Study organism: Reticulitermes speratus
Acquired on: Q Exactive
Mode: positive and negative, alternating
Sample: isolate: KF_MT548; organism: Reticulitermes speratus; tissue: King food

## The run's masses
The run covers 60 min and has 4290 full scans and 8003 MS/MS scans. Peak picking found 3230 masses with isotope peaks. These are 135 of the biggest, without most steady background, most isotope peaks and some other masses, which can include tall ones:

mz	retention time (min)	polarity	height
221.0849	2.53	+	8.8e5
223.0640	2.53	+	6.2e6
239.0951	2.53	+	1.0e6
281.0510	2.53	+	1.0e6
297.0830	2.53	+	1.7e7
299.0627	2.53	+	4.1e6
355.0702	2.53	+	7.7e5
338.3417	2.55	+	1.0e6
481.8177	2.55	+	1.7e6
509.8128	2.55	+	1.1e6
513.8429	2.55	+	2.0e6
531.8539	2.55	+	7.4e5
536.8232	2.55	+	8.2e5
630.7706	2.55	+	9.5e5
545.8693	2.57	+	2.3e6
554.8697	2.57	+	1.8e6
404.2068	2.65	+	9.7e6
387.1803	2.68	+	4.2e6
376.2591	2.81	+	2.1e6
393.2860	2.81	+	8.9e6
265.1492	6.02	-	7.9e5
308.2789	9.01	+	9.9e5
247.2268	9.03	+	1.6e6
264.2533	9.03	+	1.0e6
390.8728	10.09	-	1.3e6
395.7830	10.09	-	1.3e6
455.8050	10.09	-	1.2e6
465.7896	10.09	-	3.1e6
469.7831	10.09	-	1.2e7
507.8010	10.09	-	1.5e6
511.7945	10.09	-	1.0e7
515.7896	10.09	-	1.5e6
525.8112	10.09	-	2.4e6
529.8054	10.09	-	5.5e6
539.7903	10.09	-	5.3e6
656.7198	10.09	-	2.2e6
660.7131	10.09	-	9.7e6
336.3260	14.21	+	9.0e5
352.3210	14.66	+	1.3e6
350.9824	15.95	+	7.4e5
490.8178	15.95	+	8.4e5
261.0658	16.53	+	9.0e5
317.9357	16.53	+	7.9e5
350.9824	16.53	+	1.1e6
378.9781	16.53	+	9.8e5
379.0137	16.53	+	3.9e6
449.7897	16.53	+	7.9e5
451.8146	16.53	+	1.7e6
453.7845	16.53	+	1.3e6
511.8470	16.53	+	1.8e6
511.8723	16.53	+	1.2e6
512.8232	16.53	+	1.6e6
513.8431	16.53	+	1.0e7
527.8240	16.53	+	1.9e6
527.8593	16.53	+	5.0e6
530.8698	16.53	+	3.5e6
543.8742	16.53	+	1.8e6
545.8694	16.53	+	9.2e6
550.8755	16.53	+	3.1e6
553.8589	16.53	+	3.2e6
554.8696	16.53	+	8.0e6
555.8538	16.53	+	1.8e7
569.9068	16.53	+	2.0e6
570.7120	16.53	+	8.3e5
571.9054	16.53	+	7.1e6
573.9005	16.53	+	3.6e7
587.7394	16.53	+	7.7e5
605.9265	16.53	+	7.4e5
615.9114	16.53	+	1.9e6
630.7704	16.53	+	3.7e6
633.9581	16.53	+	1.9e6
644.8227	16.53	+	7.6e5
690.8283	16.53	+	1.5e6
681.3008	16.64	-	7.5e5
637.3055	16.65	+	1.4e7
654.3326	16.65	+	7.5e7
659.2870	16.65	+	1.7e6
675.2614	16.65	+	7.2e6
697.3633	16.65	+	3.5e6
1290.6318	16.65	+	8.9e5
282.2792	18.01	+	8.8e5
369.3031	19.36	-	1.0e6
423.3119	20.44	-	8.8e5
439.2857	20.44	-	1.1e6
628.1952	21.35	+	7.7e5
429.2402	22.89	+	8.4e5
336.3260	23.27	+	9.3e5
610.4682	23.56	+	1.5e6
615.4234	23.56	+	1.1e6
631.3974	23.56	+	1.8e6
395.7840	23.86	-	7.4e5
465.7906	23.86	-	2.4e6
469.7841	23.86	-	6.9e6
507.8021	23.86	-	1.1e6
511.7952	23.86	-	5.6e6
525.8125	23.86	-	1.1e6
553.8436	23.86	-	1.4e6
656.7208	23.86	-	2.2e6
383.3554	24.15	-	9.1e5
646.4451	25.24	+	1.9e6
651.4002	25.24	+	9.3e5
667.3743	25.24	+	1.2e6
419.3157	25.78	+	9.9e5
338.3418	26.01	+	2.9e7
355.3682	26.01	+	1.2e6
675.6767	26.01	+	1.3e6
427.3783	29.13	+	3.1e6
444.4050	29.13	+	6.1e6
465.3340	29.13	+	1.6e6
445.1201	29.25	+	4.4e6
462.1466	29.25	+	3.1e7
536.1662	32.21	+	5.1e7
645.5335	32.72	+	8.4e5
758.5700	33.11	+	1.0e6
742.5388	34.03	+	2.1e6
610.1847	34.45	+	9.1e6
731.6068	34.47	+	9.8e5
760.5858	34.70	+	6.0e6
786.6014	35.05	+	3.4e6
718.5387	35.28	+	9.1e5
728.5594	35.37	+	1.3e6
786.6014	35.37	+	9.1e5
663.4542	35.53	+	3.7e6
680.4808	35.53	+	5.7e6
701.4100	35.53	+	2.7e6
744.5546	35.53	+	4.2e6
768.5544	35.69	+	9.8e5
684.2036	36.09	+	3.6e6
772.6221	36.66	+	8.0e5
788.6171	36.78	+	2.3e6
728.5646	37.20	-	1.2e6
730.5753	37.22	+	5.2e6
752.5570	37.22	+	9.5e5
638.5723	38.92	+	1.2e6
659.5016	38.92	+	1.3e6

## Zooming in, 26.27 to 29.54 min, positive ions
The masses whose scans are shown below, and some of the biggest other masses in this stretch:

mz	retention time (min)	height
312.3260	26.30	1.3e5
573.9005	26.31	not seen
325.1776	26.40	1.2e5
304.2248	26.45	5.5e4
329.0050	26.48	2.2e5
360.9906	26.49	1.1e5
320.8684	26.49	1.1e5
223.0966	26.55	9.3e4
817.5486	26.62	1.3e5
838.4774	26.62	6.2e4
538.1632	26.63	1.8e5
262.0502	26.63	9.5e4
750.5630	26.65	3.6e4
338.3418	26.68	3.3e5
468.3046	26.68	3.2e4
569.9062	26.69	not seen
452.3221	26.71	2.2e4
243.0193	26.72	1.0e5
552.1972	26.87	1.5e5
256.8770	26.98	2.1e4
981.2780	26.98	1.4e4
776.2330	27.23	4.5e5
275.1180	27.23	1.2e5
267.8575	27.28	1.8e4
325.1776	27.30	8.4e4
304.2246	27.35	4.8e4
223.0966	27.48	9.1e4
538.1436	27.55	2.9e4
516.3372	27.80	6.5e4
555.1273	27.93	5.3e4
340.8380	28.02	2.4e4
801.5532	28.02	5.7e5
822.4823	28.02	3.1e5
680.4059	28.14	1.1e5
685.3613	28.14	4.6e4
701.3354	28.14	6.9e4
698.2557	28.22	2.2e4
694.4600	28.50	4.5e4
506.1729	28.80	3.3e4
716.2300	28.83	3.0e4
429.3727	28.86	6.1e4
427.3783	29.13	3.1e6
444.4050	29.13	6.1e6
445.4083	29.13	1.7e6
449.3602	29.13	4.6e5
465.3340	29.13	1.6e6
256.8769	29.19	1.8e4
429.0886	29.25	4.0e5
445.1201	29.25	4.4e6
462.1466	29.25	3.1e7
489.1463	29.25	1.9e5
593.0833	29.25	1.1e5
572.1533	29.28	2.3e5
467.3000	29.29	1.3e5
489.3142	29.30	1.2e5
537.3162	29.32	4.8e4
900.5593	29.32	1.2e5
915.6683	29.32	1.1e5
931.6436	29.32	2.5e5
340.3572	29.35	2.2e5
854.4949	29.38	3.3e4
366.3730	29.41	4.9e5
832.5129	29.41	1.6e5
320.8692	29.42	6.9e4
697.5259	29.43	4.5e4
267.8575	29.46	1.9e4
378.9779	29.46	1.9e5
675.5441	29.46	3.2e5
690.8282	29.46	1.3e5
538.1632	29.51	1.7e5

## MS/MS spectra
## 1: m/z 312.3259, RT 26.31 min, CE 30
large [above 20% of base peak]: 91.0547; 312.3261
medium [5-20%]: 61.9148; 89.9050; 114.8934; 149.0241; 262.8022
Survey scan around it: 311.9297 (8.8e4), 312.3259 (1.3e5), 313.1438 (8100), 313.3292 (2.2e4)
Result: The ion is C20H42NO+. This scan alone may not settle the call.

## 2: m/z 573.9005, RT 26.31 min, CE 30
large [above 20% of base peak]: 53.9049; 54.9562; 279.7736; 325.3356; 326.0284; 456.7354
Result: Likely inorganic or metal-containing ion. (p = 0.65)

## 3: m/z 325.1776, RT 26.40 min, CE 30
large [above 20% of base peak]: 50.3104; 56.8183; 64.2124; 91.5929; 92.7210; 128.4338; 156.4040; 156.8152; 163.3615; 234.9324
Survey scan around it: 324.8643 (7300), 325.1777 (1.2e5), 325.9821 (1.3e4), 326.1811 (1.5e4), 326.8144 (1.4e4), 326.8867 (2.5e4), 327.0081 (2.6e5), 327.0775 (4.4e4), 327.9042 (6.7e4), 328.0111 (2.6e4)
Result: The ion is C16H30KO4+. Another ion of the same compound would help confirm this. Much of the strong signal is not assigned to this ion.

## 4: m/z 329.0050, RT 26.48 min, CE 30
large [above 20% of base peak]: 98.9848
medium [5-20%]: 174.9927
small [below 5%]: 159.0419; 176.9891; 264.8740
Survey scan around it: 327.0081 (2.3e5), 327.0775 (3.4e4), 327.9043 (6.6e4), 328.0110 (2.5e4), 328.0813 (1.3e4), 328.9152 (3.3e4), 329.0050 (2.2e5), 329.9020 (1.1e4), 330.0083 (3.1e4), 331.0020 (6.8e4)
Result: Tentative formulas, best first: C6H11N4O8P2+, score 0.14.

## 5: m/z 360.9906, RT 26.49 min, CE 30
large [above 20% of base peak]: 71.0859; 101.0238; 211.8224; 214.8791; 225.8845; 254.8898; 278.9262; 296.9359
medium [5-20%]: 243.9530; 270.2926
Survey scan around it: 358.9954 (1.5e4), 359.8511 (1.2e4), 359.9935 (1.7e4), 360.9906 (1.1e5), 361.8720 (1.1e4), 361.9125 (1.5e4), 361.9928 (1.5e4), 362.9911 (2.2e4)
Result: Likely inorganic or metal-containing ion. (p = 0.80)

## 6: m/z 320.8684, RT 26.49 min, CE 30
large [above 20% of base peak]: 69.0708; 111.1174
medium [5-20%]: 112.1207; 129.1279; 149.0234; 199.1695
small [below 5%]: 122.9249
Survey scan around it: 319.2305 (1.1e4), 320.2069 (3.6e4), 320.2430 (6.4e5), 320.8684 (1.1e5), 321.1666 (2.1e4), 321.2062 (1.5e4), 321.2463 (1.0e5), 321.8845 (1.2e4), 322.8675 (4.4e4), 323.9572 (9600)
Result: Not annotated. The spectrum may be mixed.

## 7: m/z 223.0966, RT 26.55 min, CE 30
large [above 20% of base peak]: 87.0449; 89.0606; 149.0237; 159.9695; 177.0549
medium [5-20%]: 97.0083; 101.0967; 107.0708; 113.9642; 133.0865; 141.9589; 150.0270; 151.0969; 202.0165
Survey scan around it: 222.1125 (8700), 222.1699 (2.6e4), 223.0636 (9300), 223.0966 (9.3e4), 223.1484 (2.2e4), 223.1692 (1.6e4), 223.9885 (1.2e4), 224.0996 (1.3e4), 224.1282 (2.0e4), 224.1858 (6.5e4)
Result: Likely Diethyl phthalate, CCOC(=O)c1ccccc1C(=O)OCC or a close isomer (C12H14O4, [M+H]+). (p = 0.82). Likely class: Benzene and substituted derivatives.
Annotated peaks: m/z 177.0549 C10H9O3+ (loss of C2H6O) | m/z 149.0237 C8H5O3+ (loss of C4H10O) | m/z 107.0708 C4H11O3+ | m/z 89.0606 C4H9O2+ | m/z 87.0449 C4H7O2+
Ranked candidates for C12H14O4 [M+H]+: Diethyl phthalate, CCOC(=O)c1ccccc1C(=O)OCC, p=44% | not listed, p=56%

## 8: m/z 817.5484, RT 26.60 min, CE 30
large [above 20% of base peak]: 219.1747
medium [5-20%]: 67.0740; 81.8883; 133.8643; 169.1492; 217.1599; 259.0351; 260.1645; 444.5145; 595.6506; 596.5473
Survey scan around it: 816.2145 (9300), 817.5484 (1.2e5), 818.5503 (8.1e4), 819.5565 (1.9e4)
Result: C48H73N4O7+; most likely C48H69N3O7 as [M+NH4]+. No structure assigned. (p = 0.71).
Annotated peaks: m/z 260.1645 C16H22NO2+ | m/z 259.0351 C12H7N2O5+ | m/z 219.1747 C15H23O+ | m/z 217.1599 C15H21O+
Ranked candidates for C48H69N3O7 [M+NH4]+: CC(C)(C)c1cc(Cn2c(=O)n(Cc3cc(C(C)(C)C)c(O)c(C(C)(C)C)c3)c(=O)n(Cc3cc(C(C)(C)C)c(O)c(C(C)(C)CO)c3)c2=O)cc(C(C)(C)C)c1O (in silico), p=6% | CC(C)(C)c1cc(Cn2c(=O)n(Cc3cc(C(C)(C)C)c(O)c(C(C)(C)C)c3)c(=O)n(C(O)c3cc(C(C)(C)C)c(O)c(C(C)(C)C)c3)c2=O)cc(C(C)(C)C)c1O (in silico), p=6% | not listed, p=88%

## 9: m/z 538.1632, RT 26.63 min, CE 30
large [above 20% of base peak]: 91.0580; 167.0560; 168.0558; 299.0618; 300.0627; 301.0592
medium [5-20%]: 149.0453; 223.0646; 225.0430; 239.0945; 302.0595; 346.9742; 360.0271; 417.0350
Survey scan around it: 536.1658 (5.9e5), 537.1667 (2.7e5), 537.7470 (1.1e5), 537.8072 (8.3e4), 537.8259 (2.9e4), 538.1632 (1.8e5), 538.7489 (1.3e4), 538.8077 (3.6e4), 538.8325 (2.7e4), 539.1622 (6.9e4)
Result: No annotation. The spectrum may be mixed.

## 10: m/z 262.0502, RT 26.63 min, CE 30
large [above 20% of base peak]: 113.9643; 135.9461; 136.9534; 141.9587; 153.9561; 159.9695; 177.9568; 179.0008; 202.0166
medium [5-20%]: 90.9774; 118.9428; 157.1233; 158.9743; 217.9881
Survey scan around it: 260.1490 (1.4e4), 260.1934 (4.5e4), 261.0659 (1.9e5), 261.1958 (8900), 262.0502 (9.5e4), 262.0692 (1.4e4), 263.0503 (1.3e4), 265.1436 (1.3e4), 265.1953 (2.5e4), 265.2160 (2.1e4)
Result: Likely inorganic or metal-containing ion. (p = 0.80)

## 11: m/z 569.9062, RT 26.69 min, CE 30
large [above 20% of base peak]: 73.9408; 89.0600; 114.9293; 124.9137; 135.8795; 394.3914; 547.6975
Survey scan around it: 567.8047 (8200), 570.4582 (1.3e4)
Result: Likely inorganic or metal-containing ion. (p = 0.65)

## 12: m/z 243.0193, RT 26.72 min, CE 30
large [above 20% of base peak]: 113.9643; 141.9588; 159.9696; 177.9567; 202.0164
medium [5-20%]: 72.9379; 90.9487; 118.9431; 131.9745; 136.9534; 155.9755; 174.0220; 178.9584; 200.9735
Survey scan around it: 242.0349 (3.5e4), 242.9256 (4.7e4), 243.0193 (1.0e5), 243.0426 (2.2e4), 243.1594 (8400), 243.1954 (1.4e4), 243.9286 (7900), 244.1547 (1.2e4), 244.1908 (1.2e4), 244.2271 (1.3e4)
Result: Likely inorganic or metal-containing ion. (p = 0.80)

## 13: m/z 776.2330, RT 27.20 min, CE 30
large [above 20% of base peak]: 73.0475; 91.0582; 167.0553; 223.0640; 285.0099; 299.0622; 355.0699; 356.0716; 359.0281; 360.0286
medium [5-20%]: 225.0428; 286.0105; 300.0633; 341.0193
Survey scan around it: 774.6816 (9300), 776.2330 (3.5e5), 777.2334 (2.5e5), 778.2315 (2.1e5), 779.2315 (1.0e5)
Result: Likely siloxane background ion. (p = 0.95)

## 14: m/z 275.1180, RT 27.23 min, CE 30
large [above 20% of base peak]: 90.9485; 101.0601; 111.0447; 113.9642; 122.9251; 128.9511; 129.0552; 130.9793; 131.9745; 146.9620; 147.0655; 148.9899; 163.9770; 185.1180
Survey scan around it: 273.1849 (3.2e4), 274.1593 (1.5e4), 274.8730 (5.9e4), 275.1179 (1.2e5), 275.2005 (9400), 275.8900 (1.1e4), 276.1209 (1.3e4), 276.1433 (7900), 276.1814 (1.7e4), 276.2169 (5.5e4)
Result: Likely iron adduct ion: FeC11H25NO3+. (p = 0.91)

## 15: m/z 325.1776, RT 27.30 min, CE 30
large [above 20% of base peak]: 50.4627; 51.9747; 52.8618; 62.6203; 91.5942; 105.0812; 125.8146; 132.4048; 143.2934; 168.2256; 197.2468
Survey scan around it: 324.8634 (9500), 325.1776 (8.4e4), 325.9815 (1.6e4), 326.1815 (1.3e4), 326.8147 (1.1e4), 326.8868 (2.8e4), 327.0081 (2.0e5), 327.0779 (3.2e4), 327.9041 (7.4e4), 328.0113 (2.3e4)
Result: The ion is C16H30KO4+. Another ion of the same compound would help confirm this. Much of the strong signal is not assigned to this ion.

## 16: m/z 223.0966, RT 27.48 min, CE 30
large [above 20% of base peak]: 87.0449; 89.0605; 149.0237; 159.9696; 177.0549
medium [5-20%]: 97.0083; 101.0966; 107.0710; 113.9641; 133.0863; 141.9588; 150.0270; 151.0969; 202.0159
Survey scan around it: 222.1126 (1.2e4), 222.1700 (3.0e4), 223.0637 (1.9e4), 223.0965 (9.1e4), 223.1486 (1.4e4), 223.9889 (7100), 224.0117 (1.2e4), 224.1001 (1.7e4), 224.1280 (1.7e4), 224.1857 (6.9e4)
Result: The ion is C12H15O4+. (p = 1.00).
Annotated peaks: m/z 177.0549 C10H9O3+ (loss of C2H6O) | m/z 149.0237 C8H5O3+ (loss of C4H10O) | m/z 107.0710 C4H11O3+ | m/z 89.0605 C4H9O2+ | m/z 87.0449 C4H7O2+
Ranked candidates for C12H14O4 [M+H]+: Diethyl phthalate, CCOC(=O)c1ccccc1C(=O)OCC, p=26% | Monobutyl phthalate, CCCCOC(=O)c1ccccc1C(=O)O, p=3% | not listed, p=71%

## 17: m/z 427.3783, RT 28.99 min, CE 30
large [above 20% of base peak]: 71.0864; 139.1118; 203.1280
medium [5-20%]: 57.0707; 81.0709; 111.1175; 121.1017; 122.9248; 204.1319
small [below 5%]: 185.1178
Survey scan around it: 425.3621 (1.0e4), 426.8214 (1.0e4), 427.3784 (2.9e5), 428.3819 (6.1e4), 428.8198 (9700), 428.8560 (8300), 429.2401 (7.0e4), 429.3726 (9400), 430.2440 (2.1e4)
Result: C26H51O4+; most likely C26H50O4 as [M+H]+. No structure assigned. (p = 0.98). Likely class: Fatty Acyls.
Annotated peaks: m/z 203.1280 C10H19O4+ | m/z 185.1178 C10H17O3+ | m/z 139.1118 C9H15O+ | m/z 121.1017 C9H13+ | m/z 111.1175 C8H15+ | m/z 81.0709 C6H9+ | m/z 71.0864 C5H11+ | m/z 57.0707 C4H9+

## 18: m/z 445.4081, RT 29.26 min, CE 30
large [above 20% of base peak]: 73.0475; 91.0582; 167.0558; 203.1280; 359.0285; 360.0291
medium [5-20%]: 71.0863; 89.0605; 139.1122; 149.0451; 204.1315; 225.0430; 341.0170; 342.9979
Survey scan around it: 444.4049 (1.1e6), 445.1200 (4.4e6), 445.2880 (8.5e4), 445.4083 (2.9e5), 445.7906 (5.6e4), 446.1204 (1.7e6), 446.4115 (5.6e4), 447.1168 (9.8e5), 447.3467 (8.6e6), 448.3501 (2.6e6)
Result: Likely siloxane background ion. (p = 0.95) The spectrum may be mixed.

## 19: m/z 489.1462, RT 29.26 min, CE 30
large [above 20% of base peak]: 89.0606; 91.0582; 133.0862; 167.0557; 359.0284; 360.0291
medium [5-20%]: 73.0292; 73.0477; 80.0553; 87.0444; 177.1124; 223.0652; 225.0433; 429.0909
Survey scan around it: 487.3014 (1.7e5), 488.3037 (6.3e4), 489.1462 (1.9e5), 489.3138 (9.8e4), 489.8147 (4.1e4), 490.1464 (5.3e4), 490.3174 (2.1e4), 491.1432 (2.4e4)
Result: Likely magnesium adduct ion: MgC16H32NO12Cl+. (p = 0.62)

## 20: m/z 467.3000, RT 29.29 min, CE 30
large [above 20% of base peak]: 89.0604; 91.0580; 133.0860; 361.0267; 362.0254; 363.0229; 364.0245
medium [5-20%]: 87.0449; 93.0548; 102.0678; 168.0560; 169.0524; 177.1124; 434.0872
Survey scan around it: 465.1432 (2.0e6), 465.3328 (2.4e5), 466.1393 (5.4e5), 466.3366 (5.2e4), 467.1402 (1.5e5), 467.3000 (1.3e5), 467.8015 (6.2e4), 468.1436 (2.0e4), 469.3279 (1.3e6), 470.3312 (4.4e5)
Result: No annotation. The spectrum may be mixed.

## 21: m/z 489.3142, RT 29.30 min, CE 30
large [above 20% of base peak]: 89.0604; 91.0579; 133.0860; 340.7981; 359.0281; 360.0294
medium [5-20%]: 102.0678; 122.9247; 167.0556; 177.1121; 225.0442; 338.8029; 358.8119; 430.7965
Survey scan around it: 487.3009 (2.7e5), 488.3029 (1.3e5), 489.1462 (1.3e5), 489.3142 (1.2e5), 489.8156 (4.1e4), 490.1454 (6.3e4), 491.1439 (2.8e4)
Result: Unassigned. The spectrum may be mixed.

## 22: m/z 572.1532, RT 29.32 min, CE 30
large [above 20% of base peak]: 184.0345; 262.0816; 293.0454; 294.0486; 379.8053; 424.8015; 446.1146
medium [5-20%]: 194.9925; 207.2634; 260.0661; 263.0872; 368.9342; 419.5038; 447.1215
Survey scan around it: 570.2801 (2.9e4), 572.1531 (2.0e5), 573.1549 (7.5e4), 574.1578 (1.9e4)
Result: Best ion formula, uncertain: C36H30NS3+. (p = 0.65).
Annotated peaks: m/z 447.1215 C33H19S+ | m/z 293.0454 C18H13S2+ | m/z 262.0816 C18H14S+• | m/z 260.0661 C18H12S+• | m/z 184.0345 C12H8S+•
Ranked candidates for C36H26S3 [M+NH4]+: c1ccc(Sc2ccc(-c3ccc(Sc4ccc(-c5ccc(Sc6ccccc6)cc5)cc4)cc3)cc2)cc1, p=48% | not listed, p=52%

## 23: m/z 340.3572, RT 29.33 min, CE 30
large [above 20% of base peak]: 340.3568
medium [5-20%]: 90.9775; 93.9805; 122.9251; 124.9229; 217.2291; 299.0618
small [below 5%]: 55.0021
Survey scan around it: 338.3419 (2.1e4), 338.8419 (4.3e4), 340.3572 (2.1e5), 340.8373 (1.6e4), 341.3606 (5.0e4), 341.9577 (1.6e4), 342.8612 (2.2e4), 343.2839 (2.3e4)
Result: The ion is C22H46NO+. This scan alone may not settle the call.

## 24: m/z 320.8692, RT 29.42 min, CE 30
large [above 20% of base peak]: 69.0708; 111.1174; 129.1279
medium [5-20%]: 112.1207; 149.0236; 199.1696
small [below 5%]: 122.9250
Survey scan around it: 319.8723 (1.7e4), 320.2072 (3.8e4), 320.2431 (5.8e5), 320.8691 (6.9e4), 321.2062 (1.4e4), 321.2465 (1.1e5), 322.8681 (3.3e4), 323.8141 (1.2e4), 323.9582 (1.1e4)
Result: No confident match or formula. The spectrum may be mixed.

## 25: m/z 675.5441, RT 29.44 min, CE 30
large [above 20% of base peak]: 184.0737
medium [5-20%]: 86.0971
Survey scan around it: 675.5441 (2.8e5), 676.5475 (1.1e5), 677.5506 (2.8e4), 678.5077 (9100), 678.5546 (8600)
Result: Lipid: SM 32:1;O2 (C37H75N2O6P, [M+H]+).
Annotated peaks: m/z 184.0737 C5H15NO4P+ | m/z 86.0971 C5H12N+

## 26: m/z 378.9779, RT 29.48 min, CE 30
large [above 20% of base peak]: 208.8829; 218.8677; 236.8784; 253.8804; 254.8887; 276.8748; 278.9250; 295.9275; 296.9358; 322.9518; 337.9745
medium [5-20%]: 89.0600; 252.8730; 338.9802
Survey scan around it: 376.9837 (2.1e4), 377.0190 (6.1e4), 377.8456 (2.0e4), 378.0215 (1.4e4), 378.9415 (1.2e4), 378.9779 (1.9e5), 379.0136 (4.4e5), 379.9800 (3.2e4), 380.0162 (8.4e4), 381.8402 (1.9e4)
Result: Likely inorganic or metal-containing ion. (p = 0.80) The spectrum may be mixed.

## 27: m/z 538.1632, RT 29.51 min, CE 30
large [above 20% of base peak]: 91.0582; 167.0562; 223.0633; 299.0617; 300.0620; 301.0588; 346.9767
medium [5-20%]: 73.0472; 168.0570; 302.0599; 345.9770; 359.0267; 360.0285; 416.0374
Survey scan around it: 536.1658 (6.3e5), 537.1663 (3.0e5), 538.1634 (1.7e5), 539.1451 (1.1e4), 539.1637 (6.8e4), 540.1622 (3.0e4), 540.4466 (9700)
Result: Likely siloxane background ion. (p = 0.95)

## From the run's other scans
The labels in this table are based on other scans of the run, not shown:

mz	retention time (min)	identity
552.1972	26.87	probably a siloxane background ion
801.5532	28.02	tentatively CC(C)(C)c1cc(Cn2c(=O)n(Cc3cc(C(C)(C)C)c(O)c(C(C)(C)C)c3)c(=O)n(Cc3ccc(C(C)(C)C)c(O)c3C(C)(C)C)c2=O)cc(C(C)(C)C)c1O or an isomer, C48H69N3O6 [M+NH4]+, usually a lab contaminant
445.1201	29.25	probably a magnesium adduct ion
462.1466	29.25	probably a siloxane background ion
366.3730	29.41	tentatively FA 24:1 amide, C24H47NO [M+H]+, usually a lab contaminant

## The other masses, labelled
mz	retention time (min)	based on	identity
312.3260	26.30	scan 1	probably C20H42NO+
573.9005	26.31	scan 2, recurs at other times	probably an inorganic or metal-containing ion (not in the survey scan, so doubtful) (perhaps background, or a peak's tail)
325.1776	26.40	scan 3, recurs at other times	probably C16H30KO4+ (the spectrum may be mixed) (perhaps background, or a peak's tail)
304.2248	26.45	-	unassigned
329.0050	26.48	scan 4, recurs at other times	unassigned (perhaps background, or a peak's tail)
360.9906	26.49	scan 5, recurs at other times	probably an inorganic or metal-containing ion (perhaps background, or a peak's tail)
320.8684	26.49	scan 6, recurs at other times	unassigned (perhaps background, or a peak's tail)
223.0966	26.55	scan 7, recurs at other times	likely Diethyl phthalate or an isomer, C12H14O4 [M+H]+, usually a lab contaminant (perhaps background, or a peak's tail)
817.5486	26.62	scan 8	probably C48H69N3O7 [M+NH4]+
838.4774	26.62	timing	probably [M+K]+ of the molecule that gives 817.5486 (C48H69N3O7)
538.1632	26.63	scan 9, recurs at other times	unassigned (perhaps background, or a peak's tail)
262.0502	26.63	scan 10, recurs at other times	probably an inorganic or metal-containing ion (perhaps background, or a peak's tail)
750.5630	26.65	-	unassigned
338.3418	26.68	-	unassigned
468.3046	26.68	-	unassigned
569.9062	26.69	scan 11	probably an inorganic or metal-containing ion (not in the survey scan, so doubtful)
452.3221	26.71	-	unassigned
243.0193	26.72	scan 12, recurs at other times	probably an inorganic or metal-containing ion (perhaps background, or a peak's tail)
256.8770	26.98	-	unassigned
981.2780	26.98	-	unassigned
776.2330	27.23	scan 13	probably a siloxane background ion
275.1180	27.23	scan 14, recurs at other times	probably an iron adduct ion (perhaps background, or a peak's tail)
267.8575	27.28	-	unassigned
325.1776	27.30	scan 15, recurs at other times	probably C16H30KO4+ (the spectrum may be mixed) (perhaps background, or a peak's tail)
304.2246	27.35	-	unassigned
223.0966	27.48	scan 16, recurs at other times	C12H15O4+ (perhaps background, or a peak's tail)
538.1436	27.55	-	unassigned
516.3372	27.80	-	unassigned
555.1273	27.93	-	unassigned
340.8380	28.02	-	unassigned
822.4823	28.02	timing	probably [M+K]+ of the molecule that gives 801.5532 (C48H69N3O6), usually a lab contaminant
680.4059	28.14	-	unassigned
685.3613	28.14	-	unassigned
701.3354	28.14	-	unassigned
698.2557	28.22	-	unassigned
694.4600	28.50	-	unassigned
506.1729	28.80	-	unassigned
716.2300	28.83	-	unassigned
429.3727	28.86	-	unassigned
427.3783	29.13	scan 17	probably C26H50O4 [M+H]+
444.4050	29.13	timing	probably [M+NH4]+ of the molecule that gives 427.3783 (C26H50O4)
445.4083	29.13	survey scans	probably an isotope peak of 444.4050
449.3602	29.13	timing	probably [M+Na]+ of the molecule that gives 427.3783 (C26H50O4)
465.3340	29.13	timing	probably [M+K]+ of the molecule that gives 427.3783 (C26H50O4)
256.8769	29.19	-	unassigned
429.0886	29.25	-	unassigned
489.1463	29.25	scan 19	probably a magnesium adduct ion
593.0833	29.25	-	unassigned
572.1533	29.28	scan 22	tentatively C36H30NS3+
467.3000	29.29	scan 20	unassigned
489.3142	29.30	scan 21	unassigned
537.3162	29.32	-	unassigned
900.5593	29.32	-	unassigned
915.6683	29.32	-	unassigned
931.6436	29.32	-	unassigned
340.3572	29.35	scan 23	probably C22H46NO+
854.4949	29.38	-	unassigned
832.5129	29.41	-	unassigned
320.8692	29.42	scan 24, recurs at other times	unassigned (perhaps background, or a peak's tail)
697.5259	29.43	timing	probably [M+Na]+ of the molecule that gives 675.5441 (SM 32:1;O2)
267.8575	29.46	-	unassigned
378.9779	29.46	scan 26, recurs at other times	probably an inorganic or metal-containing ion (perhaps background, or a peak's tail)
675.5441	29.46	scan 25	SM 32:1;O2, C37H75N2O6P [M+H]+
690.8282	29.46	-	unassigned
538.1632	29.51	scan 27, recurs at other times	probably a siloxane background ion (perhaps background, or a peak's tail)

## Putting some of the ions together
- At 26.62 min, 2 masses probably come from one molecule, C48H69N3O7: 817.5486 [M+NH4]+ and 838.4774 [M+K]+.
- At 28.02 min, 2 masses probably come from one molecule, tentatively CC(C)(C)c1cc(Cn2c(=O)n(Cc3cc(C(C)(C)C)c(O)c(C(C)(C)C)c3)c(=O)n(Cc3ccc(C(C)(C)C)c(O)c3C(C)(C)C)c2=O)cc(C(C)(C)C)c1O or an isomer (C48H69N3O6), usually a lab contaminant: 801.5532 [M+NH4]+ and 822.4823 [M+K]+.
- At 29.13 min, 4 masses probably come from one molecule, C26H50O4: 427.3783 [M+H]+, 449.3602 [M+Na]+, 444.4050 [M+NH4]+ and 465.3340 [M+K]+.
- At 29.46 min, 2 masses probably come from one molecule, SM 32:1;O2 (C37H75N2O6P): 675.5441 [M+H]+ and 697.5259 [M+Na]+.